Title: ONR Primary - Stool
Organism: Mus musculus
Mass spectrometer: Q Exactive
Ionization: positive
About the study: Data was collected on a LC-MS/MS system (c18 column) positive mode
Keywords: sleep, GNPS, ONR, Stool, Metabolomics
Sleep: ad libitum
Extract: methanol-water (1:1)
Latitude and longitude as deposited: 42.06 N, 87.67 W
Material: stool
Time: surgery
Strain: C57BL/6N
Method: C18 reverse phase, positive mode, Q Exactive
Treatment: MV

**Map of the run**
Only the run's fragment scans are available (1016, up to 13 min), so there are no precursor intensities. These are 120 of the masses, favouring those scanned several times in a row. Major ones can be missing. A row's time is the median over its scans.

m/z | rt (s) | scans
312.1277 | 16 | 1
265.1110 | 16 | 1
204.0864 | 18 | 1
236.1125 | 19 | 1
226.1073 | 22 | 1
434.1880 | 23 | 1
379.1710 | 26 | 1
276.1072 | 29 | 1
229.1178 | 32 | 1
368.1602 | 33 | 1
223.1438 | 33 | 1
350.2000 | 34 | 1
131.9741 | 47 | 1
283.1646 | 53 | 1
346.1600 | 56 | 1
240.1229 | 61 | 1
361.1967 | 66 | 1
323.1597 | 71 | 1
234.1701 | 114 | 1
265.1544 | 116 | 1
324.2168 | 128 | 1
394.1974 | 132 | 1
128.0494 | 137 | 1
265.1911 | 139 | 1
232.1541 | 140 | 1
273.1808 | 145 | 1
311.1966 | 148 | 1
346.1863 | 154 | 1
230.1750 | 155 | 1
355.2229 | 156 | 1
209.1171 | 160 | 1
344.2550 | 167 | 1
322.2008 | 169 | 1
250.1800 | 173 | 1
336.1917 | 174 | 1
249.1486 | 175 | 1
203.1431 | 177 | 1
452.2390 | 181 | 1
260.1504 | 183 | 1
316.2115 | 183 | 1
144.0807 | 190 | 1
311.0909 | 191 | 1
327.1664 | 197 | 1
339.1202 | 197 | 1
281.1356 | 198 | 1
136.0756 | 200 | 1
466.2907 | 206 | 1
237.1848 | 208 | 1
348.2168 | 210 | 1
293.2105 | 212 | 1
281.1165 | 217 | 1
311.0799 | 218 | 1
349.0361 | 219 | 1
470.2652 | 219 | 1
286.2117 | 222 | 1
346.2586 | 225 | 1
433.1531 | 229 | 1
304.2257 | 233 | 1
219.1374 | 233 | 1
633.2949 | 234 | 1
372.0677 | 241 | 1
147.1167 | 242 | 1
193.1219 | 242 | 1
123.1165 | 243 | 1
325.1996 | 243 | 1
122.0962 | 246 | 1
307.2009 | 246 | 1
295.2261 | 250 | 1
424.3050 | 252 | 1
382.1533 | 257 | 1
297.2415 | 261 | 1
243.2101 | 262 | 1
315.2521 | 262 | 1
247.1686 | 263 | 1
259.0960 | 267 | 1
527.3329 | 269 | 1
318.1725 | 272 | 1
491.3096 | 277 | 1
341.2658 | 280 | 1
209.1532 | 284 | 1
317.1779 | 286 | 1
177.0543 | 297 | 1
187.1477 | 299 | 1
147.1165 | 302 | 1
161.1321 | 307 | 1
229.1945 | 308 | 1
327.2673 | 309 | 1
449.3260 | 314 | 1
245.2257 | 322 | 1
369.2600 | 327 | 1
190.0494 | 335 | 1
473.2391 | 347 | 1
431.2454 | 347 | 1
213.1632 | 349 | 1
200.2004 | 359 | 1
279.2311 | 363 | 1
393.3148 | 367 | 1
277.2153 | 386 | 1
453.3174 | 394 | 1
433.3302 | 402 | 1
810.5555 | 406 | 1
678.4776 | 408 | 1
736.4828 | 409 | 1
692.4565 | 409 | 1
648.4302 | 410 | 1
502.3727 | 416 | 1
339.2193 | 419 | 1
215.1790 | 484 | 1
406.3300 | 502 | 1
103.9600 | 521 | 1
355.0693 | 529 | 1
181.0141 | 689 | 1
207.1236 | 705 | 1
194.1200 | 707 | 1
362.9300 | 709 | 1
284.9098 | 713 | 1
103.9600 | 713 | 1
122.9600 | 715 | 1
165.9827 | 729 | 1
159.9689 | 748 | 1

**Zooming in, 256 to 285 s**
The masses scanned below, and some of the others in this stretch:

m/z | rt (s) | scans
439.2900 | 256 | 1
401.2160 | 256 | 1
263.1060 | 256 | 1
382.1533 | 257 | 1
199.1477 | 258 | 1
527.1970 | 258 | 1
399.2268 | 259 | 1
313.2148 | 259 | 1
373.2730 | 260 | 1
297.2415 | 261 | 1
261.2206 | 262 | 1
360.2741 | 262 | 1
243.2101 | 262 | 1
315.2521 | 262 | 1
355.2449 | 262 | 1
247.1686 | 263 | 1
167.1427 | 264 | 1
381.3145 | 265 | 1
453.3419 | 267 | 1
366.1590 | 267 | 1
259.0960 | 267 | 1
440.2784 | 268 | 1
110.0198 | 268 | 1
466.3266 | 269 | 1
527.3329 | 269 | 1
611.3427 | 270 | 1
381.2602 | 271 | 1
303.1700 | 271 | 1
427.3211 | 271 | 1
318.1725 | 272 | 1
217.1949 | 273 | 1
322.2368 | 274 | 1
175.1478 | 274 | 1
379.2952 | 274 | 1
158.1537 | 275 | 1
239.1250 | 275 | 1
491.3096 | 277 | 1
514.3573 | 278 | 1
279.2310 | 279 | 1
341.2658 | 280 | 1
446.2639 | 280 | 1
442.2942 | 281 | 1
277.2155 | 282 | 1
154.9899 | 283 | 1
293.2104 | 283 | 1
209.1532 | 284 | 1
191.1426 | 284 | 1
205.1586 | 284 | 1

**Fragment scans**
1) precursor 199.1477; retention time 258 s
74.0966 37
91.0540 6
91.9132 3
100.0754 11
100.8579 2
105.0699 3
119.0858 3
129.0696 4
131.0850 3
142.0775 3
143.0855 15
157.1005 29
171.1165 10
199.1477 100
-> Ion formula probably C15H19+.
Fragment ions:
  m/z 91.0540 C7H7+ (loss of C8H12)
  m/z 105.0699 C8H9+ (loss of C7H10)
  m/z 119.0858 C9H11+ (loss of C6H8)
  m/z 129.0696 C10H9+ (loss of C5H10)
  m/z 131.0850 C10H11+ (loss of C5H8)
  m/z 143.0855 C11H11+ (loss of C4H8)
  m/z 157.1005 C12H13+ (loss of C3H6)
  m/z 171.1165 C13H15+ (loss of C2H4)
  m/z 199.1477 C15H19+ (precursor)

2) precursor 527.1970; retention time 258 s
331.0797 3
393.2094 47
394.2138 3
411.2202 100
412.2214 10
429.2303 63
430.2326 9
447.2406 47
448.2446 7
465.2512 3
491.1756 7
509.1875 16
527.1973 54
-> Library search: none. No confident formula. Mass differences fit H2O to 509.1875, SO3 to 447.2406.

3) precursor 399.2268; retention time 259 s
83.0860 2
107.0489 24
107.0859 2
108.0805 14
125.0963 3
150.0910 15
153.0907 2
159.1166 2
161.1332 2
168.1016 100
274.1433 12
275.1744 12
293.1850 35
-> C23H31N2O4+; most likely C23H30N2O4 as [M+H]+. No structure assigned.
Fragment ions:
  m/z 107.0489 C7H7O+
  m/z 108.0805 C7H10N+
  m/z 150.0910 C9H12NO+
  m/z 168.1016 C9H14NO2+
  m/z 274.1433 C16H20NO3+ (loss of C7H11NO)
  m/z 275.1744 C16H23N2O2+ (loss of C7H8O2)
  m/z 293.1850 C16H25N2O3+ (loss of C7H6O)

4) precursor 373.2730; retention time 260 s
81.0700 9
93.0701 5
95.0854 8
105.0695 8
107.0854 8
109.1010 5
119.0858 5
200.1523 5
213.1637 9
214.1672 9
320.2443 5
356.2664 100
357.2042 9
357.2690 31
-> Ion formula probably C24H37O3+. Some main peaks are unassigned, so the spectrum may be mixed.

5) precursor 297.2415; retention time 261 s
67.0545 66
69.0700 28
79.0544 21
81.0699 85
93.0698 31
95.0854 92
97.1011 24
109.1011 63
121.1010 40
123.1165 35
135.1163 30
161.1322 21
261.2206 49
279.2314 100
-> Tentatively the lipid FA 18:1;O2 (C18H34O4, [M+H-H2O]+).
Fragment ions:
  m/z 67.0545 C5H7+
  m/z 69.0700 C5H9+
  m/z 79.0544 C6H7+
  m/z 81.0699 C6H9+
  m/z 93.0698 C7H9+
  m/z 95.0854 C7H11+
  m/z 97.1011 C7H13+
  m/z 109.1011 C8H13+ (loss of C10H20O3)
  m/z 121.1010 C9H13+ (loss of C9H20O3)
  m/z 123.1165 C9H15+ (loss of C9H18O3)
  m/z 135.1163 C10H15+ (loss of C8H18O3)
  m/z 161.1322 C12H17+
  m/z 261.2206 C18H29O+ (loss of 2 H2O)
  m/z 279.2314 C18H31O2+ (loss of H2O)

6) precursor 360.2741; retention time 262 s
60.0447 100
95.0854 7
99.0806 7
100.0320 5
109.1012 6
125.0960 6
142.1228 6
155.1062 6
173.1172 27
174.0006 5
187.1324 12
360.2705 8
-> C19H38NO5+; most likely C19H37NO5 as [M+H]+. No structure assigned.
Fragment ions:
  m/z 60.0447 C2H6NO+
  m/z 95.0854 C7H11+
  m/z 99.0806 C6H11O+
  m/z 109.1012 C8H13+
  m/z 125.0960 C8H13O+
  m/z 142.1228 C8H16NO+
  m/z 155.1062 C9H15O2+
  m/z 173.1172 C9H17O3+ (loss of C10H21NO2)
  m/z 187.1324 C10H19O3+ (loss of C9H19NO2)
  m/z 360.2705 C19H38NO5+ (precursor)

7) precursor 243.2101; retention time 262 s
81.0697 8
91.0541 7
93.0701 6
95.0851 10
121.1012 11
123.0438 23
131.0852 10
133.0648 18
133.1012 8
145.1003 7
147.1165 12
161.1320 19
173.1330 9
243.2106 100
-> Ion formula C18H27+; adduct and structure open.
Fragment ions:
  m/z 81.0697 C6H9+ (loss of C12H18)
  m/z 91.0541 C7H7+ (loss of C11H20)
  m/z 93.0701 C7H9+ (loss of C11H18)
  m/z 95.0851 C7H11+ (loss of C11H16)
  m/z 121.1012 C9H13+ (loss of C9H14)
  m/z 131.0852 C10H11+ (loss of C8H16)
  m/z 133.1012 C10H13+ (loss of C8H14)
  m/z 145.1003 C11H13+ (loss of C7H14)
  m/z 147.1165 C11H15+ (loss of C7H12)
  m/z 161.1320 C12H17+ (loss of C6H10)
  m/z 173.1330 C13H17+ (loss of C5H10)
  m/z 243.2106 C18H27+ (precursor)

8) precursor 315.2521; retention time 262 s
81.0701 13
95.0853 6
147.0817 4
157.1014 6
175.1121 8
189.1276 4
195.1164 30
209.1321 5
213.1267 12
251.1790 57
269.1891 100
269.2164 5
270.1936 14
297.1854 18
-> Ion formula probably C18H35O4+. Another ion of the same compound would help confirm this. Some main peaks are unassigned, so the spectrum may be mixed.

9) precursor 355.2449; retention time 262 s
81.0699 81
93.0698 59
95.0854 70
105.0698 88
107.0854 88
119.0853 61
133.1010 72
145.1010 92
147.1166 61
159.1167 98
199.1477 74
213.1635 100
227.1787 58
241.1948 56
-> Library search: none. Tentative formulas, best first: C24H35S+ 0.32. Fragments with one fitting formula: 159.1167 C12H15+, 147.1166 C11H15+, 145.1010 C11H13+, 133.1010 C10H13+, 119.0853 C9H11+, 107.0854 C8H11+, 105.0698 C8H9+, 95.0854 C7H11+, 93.0698 C7H9+, 81.0699 C6H9+.

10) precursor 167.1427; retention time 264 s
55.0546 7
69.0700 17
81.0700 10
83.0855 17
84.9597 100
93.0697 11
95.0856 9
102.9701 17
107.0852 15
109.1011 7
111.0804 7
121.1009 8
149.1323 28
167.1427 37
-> Ion formula C11H19O+; adduct and structure open.

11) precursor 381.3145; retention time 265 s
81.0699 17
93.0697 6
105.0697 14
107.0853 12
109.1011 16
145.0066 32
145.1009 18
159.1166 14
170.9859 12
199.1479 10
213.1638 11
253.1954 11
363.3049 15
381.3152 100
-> Ion formula C27H41O+; adduct and structure open. Class: Steroids and steroid derivatives.
Ranked candidates:
  5% CC(C=CC1CC1C)C1CCC2C3=CC=C4CC(O)CCC4(C)C3CCC21C as [M+H]+
  5% C=C(C)CC=CC(C)C1CCC2C3=CC=C4CC(O)CCC4(C)C3CCC21C as [M+H]+
  4% Secalciferol, C=C1CCC(O)CC1=CC=C1CCCC2(C)C1CCC2C(C)CCC(O)C(C)(C)O as [M+H-2H2O]+
  4% CC(CCC(O)C(C)(C)O)C1CCC2C3=CC=C4CC(O)CCC4(C)C3CCC21C as [M+H-2H2O]+
  82% none of these
Fragment ions:
  m/z 81.0699 C6H9+
  m/z 93.0697 C7H9+
  m/z 105.0697 C8H9+
  m/z 107.0853 C8H11+
  m/z 109.1011 C8H13+
  m/z 145.1009 C11H13+
  m/z 159.1166 C12H15+
  m/z 199.1479 C15H19+ (loss of C12H22O)
  m/z 213.1638 C16H21+ (loss of C11H20O)
  m/z 253.1954 C19H25+ (loss of C8H16O)
  m/z 363.3049 C27H39+ (loss of H2O)
  m/z 381.3152 C27H41O+ (precursor)

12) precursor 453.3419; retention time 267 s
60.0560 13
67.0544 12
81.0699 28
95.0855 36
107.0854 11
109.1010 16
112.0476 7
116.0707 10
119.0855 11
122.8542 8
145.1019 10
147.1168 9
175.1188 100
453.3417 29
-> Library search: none. Tentative formulas, best first: C24H45N4O4+ 0.50. The first would be C24H44N4O4 as [M+H]+. Assuming C24H45N4O4+: assigned product ions: 175.1188 C6H15N4O2+, 147.1168 C11H15+, 145.1019 C11H13+, 119.0855 C9H11+, 116.0707 C5H10NO2+, 109.1010 C8H13+, 107.0854 C8H11+, 95.0855 C7H11+, 81.0699 C6H9+, 67.0544 C5H7+.

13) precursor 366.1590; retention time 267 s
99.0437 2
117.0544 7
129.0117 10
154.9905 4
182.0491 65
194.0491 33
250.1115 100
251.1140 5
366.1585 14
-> C16H24N5O3S+; most likely C16H23N5O3S as [M+H]+. No structure assigned. Class: Purine nucleosides.
Ranked candidates for C16H23N5O3S [M+H]+:
  19% CSc1nc(NCC=C(C)C)c2ncn(C3CC(O)C(CO)O3)c2n1 (in silico)
  81% none of these
Fragment ions:
  m/z 117.0544 C5H9O3+
  m/z 129.0117 C4H5N2OS+
  m/z 154.9905 C5H3N2O2S+
  m/z 182.0491 C6H8N5S+ (loss of C10H16O3)
  m/z 194.0491 C7H8N5S+ (loss of C9H16O3)
  m/z 250.1115 C11H16N5S+ (loss of C5H8O3)
  m/z 366.1585 C16H24N5O3S+ (precursor)

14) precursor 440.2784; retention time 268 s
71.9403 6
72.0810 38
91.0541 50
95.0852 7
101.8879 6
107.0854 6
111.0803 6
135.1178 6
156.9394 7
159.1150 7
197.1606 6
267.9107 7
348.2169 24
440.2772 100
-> Ion formula probably C27H38NO4+.
Ranked candidates for C27H37NO4 [M+H]+:
  13% C=C1CCC2C(C)(CO)C(O)CCC2(C)C1CC(NCc1ccccc1)C1=CCOC1=O
  87% none of these
Fragment ions:
  m/z 72.0810 C4H10N+
  m/z 91.0541 C7H7+
  m/z 95.0852 C7H11+
  m/z 107.0854 C8H11+
  m/z 111.0803 C7H11O+
  m/z 348.2169 C20H30NO4+ (loss of C7H8)
  m/z 440.2772 C27H38NO4+ (precursor)

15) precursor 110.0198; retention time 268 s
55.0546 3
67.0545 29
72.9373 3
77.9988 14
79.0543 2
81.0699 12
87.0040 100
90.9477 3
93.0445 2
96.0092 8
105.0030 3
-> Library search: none. No confident formula.

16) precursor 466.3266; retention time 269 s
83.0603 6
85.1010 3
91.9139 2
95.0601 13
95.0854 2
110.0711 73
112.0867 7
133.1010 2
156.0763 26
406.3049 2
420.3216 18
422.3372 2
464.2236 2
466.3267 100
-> Ion formula C25H44N3O5+; adduct and structure open.
Fragment ions:
  m/z 83.0603 C4H7N2+
  m/z 95.0601 C5H7N2+
  m/z 110.0711 C5H8N3+
  m/z 112.0867 C5H10N3+
  m/z 156.0763 C6H10N3O2+
  m/z 420.3216 C24H42N3O3+ (loss of CH2O2)
  m/z 466.3267 C25H44N3O5+ (precursor)

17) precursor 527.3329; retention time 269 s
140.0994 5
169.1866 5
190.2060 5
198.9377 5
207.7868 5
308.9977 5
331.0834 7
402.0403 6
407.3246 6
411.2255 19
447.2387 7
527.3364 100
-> Ion formula probably C30H48NaO6+. A better scan would help confirm this.

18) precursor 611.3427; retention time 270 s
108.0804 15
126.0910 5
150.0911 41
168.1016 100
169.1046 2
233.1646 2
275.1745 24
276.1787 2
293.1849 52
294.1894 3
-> Ion formula probably C33H47N4O7+. Class: Tetrapyrroles and derivatives. A better scan would help confirm this.
Fragment ions:
  m/z 108.0804 C7H10N+
  m/z 126.0910 C7H12NO+
  m/z 150.0911 C9H12NO+
  m/z 168.1016 C9H14NO2+
  m/z 275.1745 C16H23N2O2+
  m/z 293.1849 C16H25N2O3+

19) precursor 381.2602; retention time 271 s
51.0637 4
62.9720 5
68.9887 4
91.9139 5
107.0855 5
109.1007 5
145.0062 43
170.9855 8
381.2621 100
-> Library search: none. Tentative formulas, best first: C18H41N2O2S2+ 0.09. Fragments with one fitting formula: 109.1007 C8H13+, 107.0855 C8H11+.

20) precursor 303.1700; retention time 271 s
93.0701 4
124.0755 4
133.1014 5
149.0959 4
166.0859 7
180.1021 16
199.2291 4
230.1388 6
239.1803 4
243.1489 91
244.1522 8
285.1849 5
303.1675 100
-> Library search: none. Tentative formulas, best first: C17H23N2O3+ 0.69. The first would be C17H22N2O3 as [M+H]+. Assuming C17H23N2O3+: assigned ions: 243.1489 C15H19N2O+, 180.1021 C10H14NO2+, 166.0859 C9H12NO2+, 149.0959 C10H13O+, 133.1014 C10H13+, 124.0755 C7H10NO+, 93.0701 C7H9+. Mass differences fit C2H4O2 to 243.1489.

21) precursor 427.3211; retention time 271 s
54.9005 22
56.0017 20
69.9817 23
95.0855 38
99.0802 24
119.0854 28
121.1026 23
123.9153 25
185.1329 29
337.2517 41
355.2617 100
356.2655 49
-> Ion formula probably C28H43O3+. A better scan would help confirm this.
Fragment ions:
  m/z 95.0855 C7H11+
  m/z 99.0802 C6H11O+
  m/z 119.0854 C9H11+
  m/z 185.1329 C14H17+
  m/z 337.2517 C24H33O+ (loss of C4H10O2)
  m/z 355.2617 C24H35O2+ (loss of C4H8O)

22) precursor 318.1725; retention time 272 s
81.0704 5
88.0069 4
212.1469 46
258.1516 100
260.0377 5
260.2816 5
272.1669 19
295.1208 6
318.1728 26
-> C15H28NO4S+; most likely C15H27NO4S as [M+H]+. No structure assigned. Class: Carboxylic acids and derivatives.
Fragment ions:
  m/z 81.0704 C6H9+
  m/z 212.1469 C12H22NS+ (loss of C3H6O4)
  m/z 258.1516 C13H24NO2S+ (loss of C2H4O2)
  m/z 272.1669 C14H26NO2S+ (loss of CH2O2)
  m/z 318.1728 C15H28NO4S+ (precursor)

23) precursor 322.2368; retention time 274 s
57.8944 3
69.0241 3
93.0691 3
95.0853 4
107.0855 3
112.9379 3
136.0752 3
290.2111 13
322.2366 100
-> Ion formula C19H32NO3+; adduct and structure open.
Fragment ions:
  m/z 93.0691 C7H9+
  m/z 95.0853 C7H11+
  m/z 107.0855 C8H11+
  m/z 136.0752 C8H10NO+ (loss of C11H22O2)
  m/z 290.2111 C18H28NO2+ (loss of CH4O)
  m/z 322.2366 C19H32NO3+ (precursor)

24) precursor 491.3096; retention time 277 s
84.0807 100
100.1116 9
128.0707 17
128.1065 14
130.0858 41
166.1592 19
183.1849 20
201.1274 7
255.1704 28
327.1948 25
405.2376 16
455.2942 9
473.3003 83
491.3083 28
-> Ion formula probably C27H43N2O6+.
Fragment ions:
  m/z 84.0807 C5H10N+
  m/z 100.1116 C6H14N+
  m/z 128.0707 C6H10NO2+
  m/z 128.1065 C7H14NO+
  m/z 130.0858 C6H12NO2+
  m/z 166.1592 C11H20N+
  m/z 183.1849 C11H23N2+
  m/z 201.1274 C14H17O+
  m/z 255.1704 C13H23N2O3+
  m/z 327.1948 C21H27O3+ (loss of C6H16N2O3)
  m/z 405.2376 C22H33N2O5+ (loss of C5H10O)
  m/z 473.3003 C27H41N2O5+ (loss of H2O)
  m/z 491.3083 C27H43N2O6+ (precursor)

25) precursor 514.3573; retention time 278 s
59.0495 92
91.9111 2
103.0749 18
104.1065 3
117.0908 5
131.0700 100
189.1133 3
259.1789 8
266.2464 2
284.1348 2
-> C24H52NO10+; most likely C24H48O10 as [M+NH4]+. No structure assigned.
Ranked candidates for C24H48O10 [M+NH4]+:
  16% CC(O)COC(C)COC(C)COC(C)COC(C)COC(C)COC(C)COC(C)C(=O)O (in silico)
  8% CC(O)COC(C)COC(C)COC(C)C(=O)OC(C)COC(C)COC(C)COC(C)CO
  4% CC(O)COC(C)COC(C)COC(C)COC(C)COC(C)COC(C)COCCC(=O)O
  72% none of these
Fragment ions:
  m/z 59.0495 C3H7O+
  m/z 103.0749 C5H11O2+
  m/z 117.0908 C6H13O2+
  m/z 131.0700 C6H11O3+

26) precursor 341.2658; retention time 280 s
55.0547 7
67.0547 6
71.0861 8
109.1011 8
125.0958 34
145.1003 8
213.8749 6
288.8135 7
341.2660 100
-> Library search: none. Tentative formulas, best first: C18H38NaO4+ 0.15. Fragments with one fitting formula: 125.0958 C8H13O+, 109.1011 C8H13+, 71.0861 C5H11+, 67.0547 C5H7+, 55.0547 C4H7+.

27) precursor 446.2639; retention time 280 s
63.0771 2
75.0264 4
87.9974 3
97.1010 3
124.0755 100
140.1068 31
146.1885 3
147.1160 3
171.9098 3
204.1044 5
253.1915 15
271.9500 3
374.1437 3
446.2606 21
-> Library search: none. No confident formula. Fragments with one fitting formula: 140.1068 C8H14NO+, 124.0755 C7H10NO+.

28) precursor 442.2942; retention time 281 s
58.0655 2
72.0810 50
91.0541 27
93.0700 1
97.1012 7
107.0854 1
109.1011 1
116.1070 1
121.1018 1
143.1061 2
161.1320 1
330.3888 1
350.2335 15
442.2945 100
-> Ion formula probably C27H40NO4+.
Ranked candidates for C27H40NO4 [M]+:
  12% CC(C)(CC(C)(C)c1ccc(OCCOCC[N+](C)(C)Cc2ccccc2)cc1)C(=O)O (in silico)
  88% none of these
Fragment ions:
  m/z 72.0810 C4H10N+
  m/z 91.0541 C7H7+
  m/z 97.1012 C7H13+
  m/z 143.1061 C8H15O2+
  m/z 350.2335 C20H32NO4+ (loss of C7H8)
  m/z 442.2945 C27H40NO4+ (precursor)

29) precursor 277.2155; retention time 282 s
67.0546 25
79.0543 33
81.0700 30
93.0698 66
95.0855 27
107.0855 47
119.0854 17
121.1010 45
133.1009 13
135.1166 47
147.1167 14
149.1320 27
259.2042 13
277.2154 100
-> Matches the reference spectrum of FA 18:3;O: C18H30O3, ion [M+H-H2O]+. Compound class: fatty acid.
Fragment ions:
  m/z 67.0546 C5H7+
  m/z 79.0543 C6H7+ (loss of C12H22O2)
  m/z 81.0700 C6H9+ (loss of C12H20O2)
  m/z 93.0698 C7H9+ (loss of C11H20O2)
  m/z 95.0855 C7H11+ (loss of C11H18O2)
  m/z 107.0855 C8H11+ (loss of C10H18O2)
  m/z 119.0854 C9H11+ (loss of C9H18O2)
  m/z 121.1010 C9H13+ (loss of C9H16O2)
  m/z 133.1009 C10H13+ (loss of C8H16O2)
  m/z 135.1166 C10H15+ (loss of C8H14O2)
  m/z 147.1167 C11H15+ (loss of C7H14O2)
  m/z 149.1320 C11H17+ (loss of C7H12O2)
  m/z 259.2042 C18H27O+ (loss of H2O)
  m/z 277.2154 C18H29O2+ (precursor)

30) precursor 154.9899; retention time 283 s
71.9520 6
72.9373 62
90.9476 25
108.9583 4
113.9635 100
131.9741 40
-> Likely inorganic or metal-containing ion.

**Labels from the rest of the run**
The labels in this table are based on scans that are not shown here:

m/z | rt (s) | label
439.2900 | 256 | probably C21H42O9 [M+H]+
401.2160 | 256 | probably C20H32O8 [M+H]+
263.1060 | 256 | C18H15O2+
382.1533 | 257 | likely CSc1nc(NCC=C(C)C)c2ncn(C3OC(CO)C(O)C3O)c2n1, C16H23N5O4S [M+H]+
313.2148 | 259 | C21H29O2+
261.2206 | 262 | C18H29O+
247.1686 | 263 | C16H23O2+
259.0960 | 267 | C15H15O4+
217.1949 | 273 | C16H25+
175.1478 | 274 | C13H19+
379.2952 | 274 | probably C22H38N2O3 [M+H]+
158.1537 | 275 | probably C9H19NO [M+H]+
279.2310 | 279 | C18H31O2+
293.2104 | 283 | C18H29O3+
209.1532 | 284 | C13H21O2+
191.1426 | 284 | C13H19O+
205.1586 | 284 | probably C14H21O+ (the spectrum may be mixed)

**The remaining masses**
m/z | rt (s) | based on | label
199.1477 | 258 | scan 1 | tentatively C15H19+
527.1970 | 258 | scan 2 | unknown
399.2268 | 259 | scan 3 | probably C23H30N2O4 [M+H]+
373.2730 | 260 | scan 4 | tentatively C24H37O3+ (the spectrum may be mixed)
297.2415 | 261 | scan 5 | tentatively FA 18:1;O2, C18H34O4 [M+H-H2O]+
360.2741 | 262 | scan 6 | probably C19H37NO5 [M+H]+
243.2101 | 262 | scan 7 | C18H27+
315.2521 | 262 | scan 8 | tentatively C18H35O4+ (the spectrum may be mixed)
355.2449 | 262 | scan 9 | unknown
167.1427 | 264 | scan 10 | probably C11H19O+
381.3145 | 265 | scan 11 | C27H41O+
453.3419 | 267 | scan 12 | unknown
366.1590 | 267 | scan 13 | probably C16H23N5O3S [M+H]+
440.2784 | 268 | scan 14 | tentatively C27H38NO4+
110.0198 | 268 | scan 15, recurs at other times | unknown (perhaps background, or a peak's tail)
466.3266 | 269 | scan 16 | C25H44N3O5+
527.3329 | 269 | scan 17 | tentatively C30H48NaO6+
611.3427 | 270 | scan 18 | tentatively C33H47N4O7+
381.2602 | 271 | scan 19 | unknown
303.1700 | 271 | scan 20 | unknown
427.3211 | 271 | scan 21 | tentatively C28H43O3+
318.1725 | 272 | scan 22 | probably C15H27NO4S [M+H]+
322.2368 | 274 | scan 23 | C19H32NO3+
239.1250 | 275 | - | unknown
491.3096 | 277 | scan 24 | tentatively C27H43N2O6+
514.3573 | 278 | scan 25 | probably C24H48O10 [M+NH4]+
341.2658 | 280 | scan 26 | unknown
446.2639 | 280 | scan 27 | unknown
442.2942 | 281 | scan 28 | tentatively C27H40NO4+
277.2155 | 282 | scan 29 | putatively FA 18:3;O, C18H30O3 [M+H-H2O]+
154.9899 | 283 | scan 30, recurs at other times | probably an inorganic or metal-containing ion (perhaps background, or a peak's tail)